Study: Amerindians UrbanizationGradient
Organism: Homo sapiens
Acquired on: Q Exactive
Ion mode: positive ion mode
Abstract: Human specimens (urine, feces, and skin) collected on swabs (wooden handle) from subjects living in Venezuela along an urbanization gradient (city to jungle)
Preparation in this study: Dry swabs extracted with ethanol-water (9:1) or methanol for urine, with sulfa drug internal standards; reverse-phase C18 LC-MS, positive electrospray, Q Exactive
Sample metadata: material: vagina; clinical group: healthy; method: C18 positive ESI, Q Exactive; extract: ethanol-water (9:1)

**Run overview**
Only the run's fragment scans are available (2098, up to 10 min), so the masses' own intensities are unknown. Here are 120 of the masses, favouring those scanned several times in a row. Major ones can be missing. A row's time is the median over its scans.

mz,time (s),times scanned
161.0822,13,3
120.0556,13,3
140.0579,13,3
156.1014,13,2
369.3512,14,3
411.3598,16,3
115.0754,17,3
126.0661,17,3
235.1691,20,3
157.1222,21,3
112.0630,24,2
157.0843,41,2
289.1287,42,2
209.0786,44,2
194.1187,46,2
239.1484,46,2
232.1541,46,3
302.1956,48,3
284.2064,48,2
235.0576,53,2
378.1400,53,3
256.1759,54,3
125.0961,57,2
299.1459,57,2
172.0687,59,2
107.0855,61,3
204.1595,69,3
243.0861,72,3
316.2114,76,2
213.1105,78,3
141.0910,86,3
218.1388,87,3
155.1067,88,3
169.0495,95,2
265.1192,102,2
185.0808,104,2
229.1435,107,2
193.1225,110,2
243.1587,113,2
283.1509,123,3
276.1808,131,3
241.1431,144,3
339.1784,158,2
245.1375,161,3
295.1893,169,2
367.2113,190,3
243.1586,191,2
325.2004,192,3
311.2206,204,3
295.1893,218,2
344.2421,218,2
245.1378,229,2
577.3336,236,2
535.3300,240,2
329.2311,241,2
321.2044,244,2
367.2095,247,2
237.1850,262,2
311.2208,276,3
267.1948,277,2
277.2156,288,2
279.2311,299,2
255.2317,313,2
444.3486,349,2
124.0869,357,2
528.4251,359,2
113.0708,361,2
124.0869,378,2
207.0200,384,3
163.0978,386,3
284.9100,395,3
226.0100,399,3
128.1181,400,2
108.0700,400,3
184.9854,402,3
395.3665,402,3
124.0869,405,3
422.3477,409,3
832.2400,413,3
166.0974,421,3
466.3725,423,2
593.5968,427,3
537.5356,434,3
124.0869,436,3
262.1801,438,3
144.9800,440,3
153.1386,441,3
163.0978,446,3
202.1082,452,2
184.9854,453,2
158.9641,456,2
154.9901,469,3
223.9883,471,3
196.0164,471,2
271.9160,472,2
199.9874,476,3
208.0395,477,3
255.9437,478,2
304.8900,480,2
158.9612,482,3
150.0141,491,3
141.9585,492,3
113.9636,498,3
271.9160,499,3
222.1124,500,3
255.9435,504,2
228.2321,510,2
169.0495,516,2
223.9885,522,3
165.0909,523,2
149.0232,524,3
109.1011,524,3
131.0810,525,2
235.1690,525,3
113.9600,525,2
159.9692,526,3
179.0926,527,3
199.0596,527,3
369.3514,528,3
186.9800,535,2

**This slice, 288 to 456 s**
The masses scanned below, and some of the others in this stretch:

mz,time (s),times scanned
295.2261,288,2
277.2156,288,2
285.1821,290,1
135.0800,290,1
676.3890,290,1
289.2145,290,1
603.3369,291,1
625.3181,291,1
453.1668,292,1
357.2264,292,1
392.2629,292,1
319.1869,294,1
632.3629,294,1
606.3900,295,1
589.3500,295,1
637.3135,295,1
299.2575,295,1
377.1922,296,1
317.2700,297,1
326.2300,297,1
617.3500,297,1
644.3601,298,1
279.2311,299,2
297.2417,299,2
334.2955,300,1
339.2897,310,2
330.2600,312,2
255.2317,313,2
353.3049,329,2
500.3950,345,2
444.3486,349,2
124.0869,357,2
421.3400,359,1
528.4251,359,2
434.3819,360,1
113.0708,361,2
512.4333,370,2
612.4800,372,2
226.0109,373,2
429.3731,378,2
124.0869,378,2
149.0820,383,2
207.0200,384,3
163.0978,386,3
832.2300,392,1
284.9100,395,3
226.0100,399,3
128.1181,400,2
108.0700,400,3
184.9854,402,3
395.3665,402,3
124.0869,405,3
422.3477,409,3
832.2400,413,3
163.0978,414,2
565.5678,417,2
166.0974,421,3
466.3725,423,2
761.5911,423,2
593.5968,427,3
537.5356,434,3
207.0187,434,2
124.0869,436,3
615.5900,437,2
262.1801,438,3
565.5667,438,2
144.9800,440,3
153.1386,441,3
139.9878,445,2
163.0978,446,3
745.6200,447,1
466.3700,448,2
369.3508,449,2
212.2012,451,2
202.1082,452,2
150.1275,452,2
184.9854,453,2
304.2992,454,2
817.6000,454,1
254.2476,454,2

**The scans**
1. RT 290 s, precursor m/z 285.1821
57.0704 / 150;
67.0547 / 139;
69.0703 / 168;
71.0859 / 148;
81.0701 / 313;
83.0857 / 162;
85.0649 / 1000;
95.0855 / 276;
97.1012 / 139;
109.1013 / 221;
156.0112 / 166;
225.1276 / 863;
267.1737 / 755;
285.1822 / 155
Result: Tentative composition C19H25O2+. Confidence 0.79.
Annotated peaks: 285.1822: C19H25O2+ (precursor) | 267.1737: C19H23O+ | 225.1276: C16H17O+ | 109.1013: C8H13+ | 97.1012: C7H13+ | 95.0855: C7H11+ | 85.0649: C5H9O+ | 83.0857: C6H11+ | 81.0701: C6H9+ | 71.0859: C5H11+ | 69.0703: C5H9+ | 67.0547: C5H7+ | 57.0704: C4H9+

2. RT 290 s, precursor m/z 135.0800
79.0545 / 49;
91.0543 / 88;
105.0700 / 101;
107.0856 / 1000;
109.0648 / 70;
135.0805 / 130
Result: Likely formula C9H10O ([M+H]+, ion C9H11O+). Confidence 0.88. Class: Benzene and substituted derivatives.
Annotated peaks: 109.0648: C7H9O+ | 107.0856: C8H11+ | 105.0700: C8H9+ | 91.0543: C7H7+ | 79.0545: C6H7+
Ranked candidates for C9H10O [M+H]+: 0.15 3,4-Dimethylbenzaldehyde, Cc1ccc(C=O)cc1C | 0.07 2,4-Dimethylbenzaldehyde, Cc1ccc(C=O)c(C)c1 | 0.04 3,5-Dimethylbenzaldehyde, Cc1cc(C)cc(C=O)c1 | 0.74 something else

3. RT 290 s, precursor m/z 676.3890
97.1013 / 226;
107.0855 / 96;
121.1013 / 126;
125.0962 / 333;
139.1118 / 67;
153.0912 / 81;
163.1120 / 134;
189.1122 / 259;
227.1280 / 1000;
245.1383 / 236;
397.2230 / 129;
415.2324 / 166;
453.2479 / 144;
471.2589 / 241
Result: Likely formula C33H54O13 ([M+NH4]+, ion C33H58NO13+). This scan alone may not settle the call. Confidence 0.71.
Annotated peaks: 471.2589: C24H39O9+ | 453.2479: C24H37O8+ | 415.2324: C21H35O8+ | 397.2230: C21H33O7+ | 245.1383: C12H21O5+ | 227.1280: C12H19O4+ | 189.1122: C9H17O4+ | 163.1120: C11H15O+ | 153.0912: C9H13O2+ | 139.1118: C9H15O+ | 107.0855: C8H11+ | 97.1013: C7H13+

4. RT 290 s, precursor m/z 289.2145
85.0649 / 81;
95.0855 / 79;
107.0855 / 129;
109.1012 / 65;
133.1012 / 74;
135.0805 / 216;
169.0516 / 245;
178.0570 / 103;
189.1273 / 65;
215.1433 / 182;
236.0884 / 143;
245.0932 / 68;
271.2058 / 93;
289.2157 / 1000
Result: Tentative composition C19H29O2+. Confidence 0.80.
Annotated peaks: 289.2157: C19H29O2+ (precursor) | 271.2058: C19H27O+ | 215.1433: C15H19O+ | 189.1273: C13H17O+ | 109.1012: C8H13+ | 107.0855: C8H11+ | 95.0855: C7H11+ | 85.0649: C5H9O+

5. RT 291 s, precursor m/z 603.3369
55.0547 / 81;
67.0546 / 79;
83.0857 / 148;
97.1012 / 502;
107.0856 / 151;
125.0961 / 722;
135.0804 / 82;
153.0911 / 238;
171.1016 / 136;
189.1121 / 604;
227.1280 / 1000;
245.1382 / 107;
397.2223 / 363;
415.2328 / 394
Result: Tentative composition C30H51O12+.
Annotated peaks: 415.2328: C21H35O8+ | 397.2223: C21H33O7+ | 245.1382: C12H21O5+ | 227.1280: C12H19O4+ | 189.1121: C9H17O4+ | 171.1016: C9H15O3+ | 153.0911: C9H13O2+ | 107.0856: C8H11+ | 97.1012: C7H13+ | 83.0857: C6H11+ | 67.0546: C5H7+ | 55.0547: C4H7+

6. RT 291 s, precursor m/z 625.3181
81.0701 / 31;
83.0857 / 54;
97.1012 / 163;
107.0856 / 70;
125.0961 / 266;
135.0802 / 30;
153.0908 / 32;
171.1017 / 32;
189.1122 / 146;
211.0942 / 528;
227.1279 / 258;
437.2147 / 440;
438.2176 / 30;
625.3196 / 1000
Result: Tentative composition C30H50NaO12+.
Annotated peaks: 625.3196: C30H50NaO12+ (precursor) | 227.1279: C12H19O4+ | 211.0942: C9H16NaO4+ | 189.1122: C9H17O4+ | 171.1017: C9H15O3+ | 153.0908: C9H13O2+ | 107.0856: C8H11+ | 97.1012: C7H13+ | 83.0857: C6H11+ | 81.0701: C6H9+

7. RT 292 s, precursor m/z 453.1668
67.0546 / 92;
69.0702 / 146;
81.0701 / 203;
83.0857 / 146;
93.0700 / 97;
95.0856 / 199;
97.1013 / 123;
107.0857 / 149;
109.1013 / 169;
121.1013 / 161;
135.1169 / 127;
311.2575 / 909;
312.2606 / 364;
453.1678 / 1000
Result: Low-mass fragments fit 135.1169 C10H15+, 109.1013 C8H13+, 107.0857 C8H11+, 97.1013 C7H13+, 95.0856 C7H11+, 93.0700 C7H9+, 83.0857 C6H11+, 81.0701 C6H9+, 69.0702 C5H9+, 67.0546 C5H7+.

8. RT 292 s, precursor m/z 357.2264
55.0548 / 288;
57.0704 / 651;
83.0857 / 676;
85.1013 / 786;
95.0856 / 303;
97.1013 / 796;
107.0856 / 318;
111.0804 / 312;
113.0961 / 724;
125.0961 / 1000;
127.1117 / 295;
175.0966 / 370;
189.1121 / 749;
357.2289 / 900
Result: Candidate ion formulas, none certain: C19H33O6+, score 0.81. The first would be C19H32O6 as [M+H]+. Assuming C19H33O6+: peaks explained: 189.1121 C9H17O4+, 175.0966 C8H15O4+, 127.1117 C8H15O+, 113.0961 C7H13O+, 111.0804 C7H11O+, 107.0856 C8H11+, 97.1013 C7H13+, 95.0856 C7H11+, 85.1013 C6H13+, 83.0857 C6H11+, 57.0704 C4H9+, 55.0548 C4H7+. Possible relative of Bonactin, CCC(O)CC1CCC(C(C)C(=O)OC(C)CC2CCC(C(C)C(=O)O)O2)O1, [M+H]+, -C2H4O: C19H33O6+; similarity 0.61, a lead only.

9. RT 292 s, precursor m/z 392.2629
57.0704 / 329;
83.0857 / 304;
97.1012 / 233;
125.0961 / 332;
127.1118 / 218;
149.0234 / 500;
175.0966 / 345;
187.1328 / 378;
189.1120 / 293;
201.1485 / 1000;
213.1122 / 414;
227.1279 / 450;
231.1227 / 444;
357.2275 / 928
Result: Tentative composition C19H38NO7+.
Annotated peaks: 357.2275: C19H33O6+ | 231.1227: C11H19O5+ | 213.1122: C11H17O4+ | 201.1485: C11H21O3+ | 189.1120: C9H17O4+ | 187.1328: C10H19O3+ | 175.0966: C8H15O4+ | 149.0234: C8H5O3+ | 127.1118: C8H15O+ | 97.1012: C7H13+ | 83.0857: C6H11+ | 57.0704: C4H9+

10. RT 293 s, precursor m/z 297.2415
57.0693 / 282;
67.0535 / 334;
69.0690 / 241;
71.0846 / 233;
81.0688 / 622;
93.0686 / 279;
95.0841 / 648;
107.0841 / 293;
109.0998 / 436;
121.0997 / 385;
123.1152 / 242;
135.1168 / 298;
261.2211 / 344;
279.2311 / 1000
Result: Composition C18H33O3+; not identified further. This scan alone may not settle the call. Confidence 0.98.
Annotated peaks: 279.2311: C18H31O2+ | 261.2211: C18H29O+ | 135.1168: C10H15+ | 71.0846: C5H11+ | 69.0690: C5H9+ | 67.0535: C5H7+ | 57.0693: C4H9+

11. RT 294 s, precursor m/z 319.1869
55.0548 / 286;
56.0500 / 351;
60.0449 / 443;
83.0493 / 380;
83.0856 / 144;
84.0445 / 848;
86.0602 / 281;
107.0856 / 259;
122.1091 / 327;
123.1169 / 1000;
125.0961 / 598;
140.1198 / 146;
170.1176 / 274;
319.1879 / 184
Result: Likely formula C17H28O4 ([M+Na]+, ion C17H28NaO4+). This scan alone may not settle the call. Confidence 0.71.
Annotated peaks: 319.1879: C17H28NaO4+ (precursor) | 123.1169: C9H15+ | 107.0856: C8H11+ | 83.0856: C6H11+ | 83.0493: C5H7O+ | 55.0548: C4H7+

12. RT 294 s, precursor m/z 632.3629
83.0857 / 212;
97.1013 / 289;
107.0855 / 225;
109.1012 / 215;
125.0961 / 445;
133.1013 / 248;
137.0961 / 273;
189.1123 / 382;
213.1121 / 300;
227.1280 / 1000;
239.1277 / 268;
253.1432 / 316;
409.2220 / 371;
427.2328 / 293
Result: Low-mass fragments fit 109.1012 C8H13+, 107.0855 C8H11+, 97.1013 C7H13+, 83.0857 C6H11+. Candidate ion formulas, none certain: C31H54NO12+, score 0.45.

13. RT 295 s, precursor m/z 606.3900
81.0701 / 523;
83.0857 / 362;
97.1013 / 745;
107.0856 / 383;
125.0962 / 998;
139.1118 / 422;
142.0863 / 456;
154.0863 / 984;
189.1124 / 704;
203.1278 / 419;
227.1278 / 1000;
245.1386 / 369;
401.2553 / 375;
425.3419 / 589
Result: Low-mass fragments fit 107.0856 C8H11+, 97.1013 C7H13+, 83.0857 C6H11+, 81.0701 C6H9+. Candidate ion formulas, none certain: C34H57NO6P+, score 0.26.

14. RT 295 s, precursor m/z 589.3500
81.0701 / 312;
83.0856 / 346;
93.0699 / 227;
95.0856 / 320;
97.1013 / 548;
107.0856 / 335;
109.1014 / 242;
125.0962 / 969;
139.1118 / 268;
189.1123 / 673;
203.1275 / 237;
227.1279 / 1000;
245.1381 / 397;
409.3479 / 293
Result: Low-mass fragments fit 109.1014 C8H13+, 107.0856 C8H11+, 97.1013 C7H13+, 95.0856 C7H11+, 93.0699 C7H9+, 83.0856 C6H11+, 81.0701 C6H9+. Candidate ion formulas, none certain: C30H54O9P+, score 0.25; C37H49O6+, score 0.21.

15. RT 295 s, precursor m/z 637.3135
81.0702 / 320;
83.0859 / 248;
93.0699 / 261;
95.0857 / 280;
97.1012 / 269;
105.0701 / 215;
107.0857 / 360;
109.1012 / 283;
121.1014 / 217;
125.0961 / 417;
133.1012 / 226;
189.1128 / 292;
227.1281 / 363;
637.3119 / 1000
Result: Low-mass fragments fit 109.1012 C8H13+, 107.0857 C8H11+, 105.0701 C8H9+, 97.1012 C7H13+, 95.0857 C7H11+, 93.0699 C7H9+, 83.0859 C6H11+, 81.0702 C6H9+.

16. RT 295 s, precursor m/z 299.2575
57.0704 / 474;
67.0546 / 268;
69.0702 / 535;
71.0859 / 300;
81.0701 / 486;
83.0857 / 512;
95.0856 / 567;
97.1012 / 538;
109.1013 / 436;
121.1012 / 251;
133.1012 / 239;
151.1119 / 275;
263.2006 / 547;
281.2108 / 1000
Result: Likely formula C18H34O3 ([M+H]+, ion C18H35O3+). Confidence 0.76.
Annotated peaks: 151.1119: C10H15O+ | 109.1013: C8H13+ | 97.1012: C7H13+ | 95.0856: C7H11+ | 83.0857: C6H11+ | 81.0701: C6H9+ | 71.0859: C5H11+ | 69.0702: C5H9+ | 67.0546: C5H7+ | 57.0704: C4H9+

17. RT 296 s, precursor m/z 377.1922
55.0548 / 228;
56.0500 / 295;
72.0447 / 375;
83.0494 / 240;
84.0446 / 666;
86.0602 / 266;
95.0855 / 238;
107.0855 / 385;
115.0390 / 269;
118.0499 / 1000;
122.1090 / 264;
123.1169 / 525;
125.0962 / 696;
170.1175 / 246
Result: Low-mass fragments fit 123.1169 C9H15+, 118.0499 C4H8NO3+, 115.0390 C5H7O3+, 107.0855 C8H11+, 95.0855 C7H11+, 86.0602 C4H8NO+, 84.0446 C4H6NO+, 83.0494 C5H7O+, 72.0447 C3H6NO+, 56.0500 C3H6N+, 55.0548 C4H7+. Commonly read as 84.0446 (glutamate or glutamine fragment), though other structures fit. Candidate ion formulas, none certain: C16H29N2O8+, score 0.28; C17H33N2O3S2+, score 0.10.

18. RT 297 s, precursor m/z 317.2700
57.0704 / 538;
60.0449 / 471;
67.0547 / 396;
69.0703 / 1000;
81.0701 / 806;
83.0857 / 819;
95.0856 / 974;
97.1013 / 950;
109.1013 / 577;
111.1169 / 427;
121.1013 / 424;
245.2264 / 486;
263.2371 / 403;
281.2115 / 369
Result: Likely 9,10-Dihydroxystearic acid, CCCCCCCCC(O)C(O)CCCCCCCC(=O)O or a close isomer (C18H36O4, [M+H]+). Confidence 0.82. Class: Fatty Acyls.
Annotated peaks: 263.2371: C18H31O+ | 245.2264: C18H29+ | 111.1169: C8H15+ | 109.1013: C8H13+ | 97.1013: C7H13+ | 95.0856: C7H11+ | 83.0857: C6H11+ | 81.0701: C6H9+ | 69.0703: C5H9+ | 67.0547: C5H7+ | 57.0704: C4H9+

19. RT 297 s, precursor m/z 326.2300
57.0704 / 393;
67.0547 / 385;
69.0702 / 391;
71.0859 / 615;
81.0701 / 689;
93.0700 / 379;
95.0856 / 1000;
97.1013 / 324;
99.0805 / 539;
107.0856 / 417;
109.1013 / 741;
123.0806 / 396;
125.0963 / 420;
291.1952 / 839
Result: Low-mass fragments fit 109.1013 C8H13+, 107.0856 C8H11+, 97.1013 C7H13+, 95.0856 C7H11+, 93.0700 C7H9+, 81.0701 C6H9+, 71.0859 C5H11+, 69.0702 C5H9+, 67.0547 C5H7+, 57.0704 C4H9+.

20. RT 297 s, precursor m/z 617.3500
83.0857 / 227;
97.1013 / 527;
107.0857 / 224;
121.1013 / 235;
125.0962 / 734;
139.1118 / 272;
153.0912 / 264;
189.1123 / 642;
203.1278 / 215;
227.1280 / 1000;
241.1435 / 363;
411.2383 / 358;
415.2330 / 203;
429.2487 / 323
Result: Tentative composition C31H53O12+.
Annotated peaks: 429.2487: C22H37O8+ | 415.2330: C21H35O8+ | 411.2383: C22H35O7+ | 241.1435: C13H21O4+ | 227.1280: C12H19O4+ | 203.1278: C10H19O4+ | 189.1123: C9H17O4+ | 153.0912: C9H13O2+ | 139.1118: C9H15O+ | 107.0857: C8H11+ | 97.1013: C7H13+ | 83.0857: C6H11+

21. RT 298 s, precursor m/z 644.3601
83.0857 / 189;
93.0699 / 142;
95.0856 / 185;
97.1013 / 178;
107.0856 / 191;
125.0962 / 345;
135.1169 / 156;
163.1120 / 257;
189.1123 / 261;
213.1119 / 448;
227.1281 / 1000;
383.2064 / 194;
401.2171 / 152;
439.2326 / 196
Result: Low-mass fragments fit 163.1120 C11H15O+, 135.1169 C10H15+, 107.0856 C8H11+, 97.1013 C7H13+, 95.0856 C7H11+, 93.0699 C7H9+, 83.0857 C6H11+. Candidate ion formulas, none certain: C32H54NO12+, score 0.11.

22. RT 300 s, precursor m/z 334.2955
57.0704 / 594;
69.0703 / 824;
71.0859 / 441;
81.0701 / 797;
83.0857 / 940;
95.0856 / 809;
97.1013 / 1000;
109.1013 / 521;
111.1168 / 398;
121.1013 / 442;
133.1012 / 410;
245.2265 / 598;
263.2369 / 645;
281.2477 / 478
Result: Appears at about the same time as scan 18, and the two masses fit one molecule, C18H36O4, as [M+H]+ there and [M+NH4]+ here. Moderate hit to 9,10-Dihydroxystearic acid, CCCCCCCCC(O)C(O)CCCCCCCC(=O)O; C18H36O4 as [M+NH4]+. The formula is firmer than the structure. The spectrum does not place double bonds or branches.
Annotated peaks: 281.2477: C18H33O2+ | 263.2369: C18H31O+ | 245.2265: C18H29+ | 109.1013: C8H13+ | 97.1013: C7H13+ | 95.0856: C7H11+ | 83.0857: C6H11+ | 81.0701: C6H9+ | 71.0859: C5H11+ | 69.0703: C5H9+ | 57.0704: C4H9+

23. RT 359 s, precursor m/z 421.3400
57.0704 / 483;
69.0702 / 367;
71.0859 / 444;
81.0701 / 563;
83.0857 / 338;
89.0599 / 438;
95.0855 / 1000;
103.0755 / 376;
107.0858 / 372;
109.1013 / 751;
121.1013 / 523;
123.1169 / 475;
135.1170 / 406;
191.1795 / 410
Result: Low-mass fragments fit 135.1170 C10H15+, 123.1169 C9H15+, 109.1013 C8H13+, 107.0858 C8H11+, 95.0855 C7H11+, 89.0599 C4H9O2+, 83.0857 C6H11+, 81.0701 C6H9+, 71.0859 C5H11+, 69.0702 C5H9+, 57.0704 C4H9+. Commonly read as 89.0599 (polyethylene glycol unit), though other structures fit.

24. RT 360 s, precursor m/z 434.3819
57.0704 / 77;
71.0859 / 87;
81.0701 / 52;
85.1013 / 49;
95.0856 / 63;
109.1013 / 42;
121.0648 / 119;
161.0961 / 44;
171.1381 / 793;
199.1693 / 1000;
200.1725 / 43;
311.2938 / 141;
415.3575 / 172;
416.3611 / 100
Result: Low-mass fragments fit 95.0856 C7H11+, 81.0701 C6H9+, 71.0859 C5H11+, 57.0704 C4H9+. Candidate ion formulas, none certain: C24H52NO5+, score 0.10.

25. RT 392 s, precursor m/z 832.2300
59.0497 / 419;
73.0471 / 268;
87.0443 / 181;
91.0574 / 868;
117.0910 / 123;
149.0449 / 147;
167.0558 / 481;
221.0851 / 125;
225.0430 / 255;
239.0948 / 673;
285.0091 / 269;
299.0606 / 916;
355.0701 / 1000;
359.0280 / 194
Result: Likely siloxane background ion. Confidence 0.95.

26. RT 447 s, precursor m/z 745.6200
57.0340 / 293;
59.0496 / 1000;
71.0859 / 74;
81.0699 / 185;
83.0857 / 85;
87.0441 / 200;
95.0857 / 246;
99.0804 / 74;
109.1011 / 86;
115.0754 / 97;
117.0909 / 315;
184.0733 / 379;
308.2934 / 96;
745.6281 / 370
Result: Low-mass fragments fit 109.1011 C8H13+, 95.0857 C7H11+, 87.0441 C4H7O2+, 83.0857 C6H11+, 81.0699 C6H9+, 71.0859 C5H11+, 59.0496 C3H7O+, 57.0340 C3H5O+. Candidate ion formulas, none certain: C42H86N2O6P+, score 0.38.

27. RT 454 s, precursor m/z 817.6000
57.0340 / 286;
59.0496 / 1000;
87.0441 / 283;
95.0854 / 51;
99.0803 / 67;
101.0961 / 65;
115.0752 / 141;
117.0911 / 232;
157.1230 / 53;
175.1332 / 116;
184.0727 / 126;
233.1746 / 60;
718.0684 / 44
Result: Low-mass fragments fit 157.1230 C9H17O2+, 95.0854 C7H11+, 87.0441 C4H7O2+, 59.0496 C3H7O+, 57.0340 C3H5O+.

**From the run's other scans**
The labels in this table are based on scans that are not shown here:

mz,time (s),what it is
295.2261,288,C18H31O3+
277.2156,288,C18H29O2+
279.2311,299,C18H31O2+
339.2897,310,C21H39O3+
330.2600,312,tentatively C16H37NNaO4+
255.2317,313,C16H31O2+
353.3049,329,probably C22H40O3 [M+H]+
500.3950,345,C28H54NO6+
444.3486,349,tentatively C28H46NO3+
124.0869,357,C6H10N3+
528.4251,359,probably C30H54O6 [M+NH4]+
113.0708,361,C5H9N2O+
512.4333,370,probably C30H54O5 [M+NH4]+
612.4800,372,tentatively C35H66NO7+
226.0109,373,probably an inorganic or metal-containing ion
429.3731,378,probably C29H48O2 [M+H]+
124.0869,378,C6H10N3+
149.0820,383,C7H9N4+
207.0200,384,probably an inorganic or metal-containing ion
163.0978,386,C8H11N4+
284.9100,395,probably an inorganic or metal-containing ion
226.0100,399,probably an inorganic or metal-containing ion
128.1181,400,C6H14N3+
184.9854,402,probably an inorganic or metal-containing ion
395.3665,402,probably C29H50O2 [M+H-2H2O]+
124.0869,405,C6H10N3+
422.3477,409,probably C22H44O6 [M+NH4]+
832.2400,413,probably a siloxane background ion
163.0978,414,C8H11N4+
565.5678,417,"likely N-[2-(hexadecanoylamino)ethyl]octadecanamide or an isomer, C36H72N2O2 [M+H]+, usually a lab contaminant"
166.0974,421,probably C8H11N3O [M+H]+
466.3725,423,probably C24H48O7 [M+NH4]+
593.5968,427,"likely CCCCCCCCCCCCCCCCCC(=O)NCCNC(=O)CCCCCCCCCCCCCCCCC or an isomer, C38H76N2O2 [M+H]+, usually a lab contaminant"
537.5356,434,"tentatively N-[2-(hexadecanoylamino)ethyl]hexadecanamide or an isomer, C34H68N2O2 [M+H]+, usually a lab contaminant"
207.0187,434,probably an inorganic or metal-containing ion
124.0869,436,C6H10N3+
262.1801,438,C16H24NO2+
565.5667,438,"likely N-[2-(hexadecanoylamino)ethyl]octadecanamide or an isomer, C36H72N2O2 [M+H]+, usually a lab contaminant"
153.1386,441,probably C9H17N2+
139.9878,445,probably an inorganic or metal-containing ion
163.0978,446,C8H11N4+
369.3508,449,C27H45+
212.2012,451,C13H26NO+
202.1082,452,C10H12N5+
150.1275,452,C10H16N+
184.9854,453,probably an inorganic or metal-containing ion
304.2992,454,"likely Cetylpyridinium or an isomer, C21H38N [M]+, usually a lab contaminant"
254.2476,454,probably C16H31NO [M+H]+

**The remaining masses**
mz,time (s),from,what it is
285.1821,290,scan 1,tentatively C19H25O2+
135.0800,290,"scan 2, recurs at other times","probably C9H10O [M+H]+ (perhaps background, or a peak's tail)"
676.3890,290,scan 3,probably C33H54O13 [M+NH4]+
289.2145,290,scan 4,tentatively C19H29O2+
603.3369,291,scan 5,tentatively C30H51O12+
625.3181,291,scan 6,tentatively C30H50NaO12+
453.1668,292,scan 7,unassigned
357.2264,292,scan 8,unassigned
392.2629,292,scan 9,tentatively C19H38NO7+
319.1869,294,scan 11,probably C17H28O4 [M+Na]+
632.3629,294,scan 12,unassigned
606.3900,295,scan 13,unassigned
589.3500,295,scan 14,unassigned
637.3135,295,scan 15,unassigned
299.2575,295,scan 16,probably C18H34O3 [M+H]+
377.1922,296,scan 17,unassigned
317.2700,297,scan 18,"likely 9,10-Dihydroxystearic acid or an isomer, C18H36O4 [M+H]+"
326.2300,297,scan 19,unassigned
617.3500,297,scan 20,tentatively C31H53O12+
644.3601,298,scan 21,unassigned
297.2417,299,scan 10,probably C18H33O3+
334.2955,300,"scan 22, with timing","probably [M+NH4]+ of the molecule that gives 317.2700 (likely 9,10-Dihydroxystearic acid or an isomer)"
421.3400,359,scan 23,unassigned
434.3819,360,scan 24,unassigned
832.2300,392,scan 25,probably a siloxane background ion
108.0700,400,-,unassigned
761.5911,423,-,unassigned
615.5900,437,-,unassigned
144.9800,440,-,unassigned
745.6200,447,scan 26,unassigned
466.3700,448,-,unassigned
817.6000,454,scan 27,unassigned

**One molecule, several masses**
- At 297 s, 2 masses probably come from one molecule, likely 9,10-Dihydroxystearic acid or an isomer (C18H36O4): 317.2700 [M+H]+ and 334.2955 [M+NH4]+.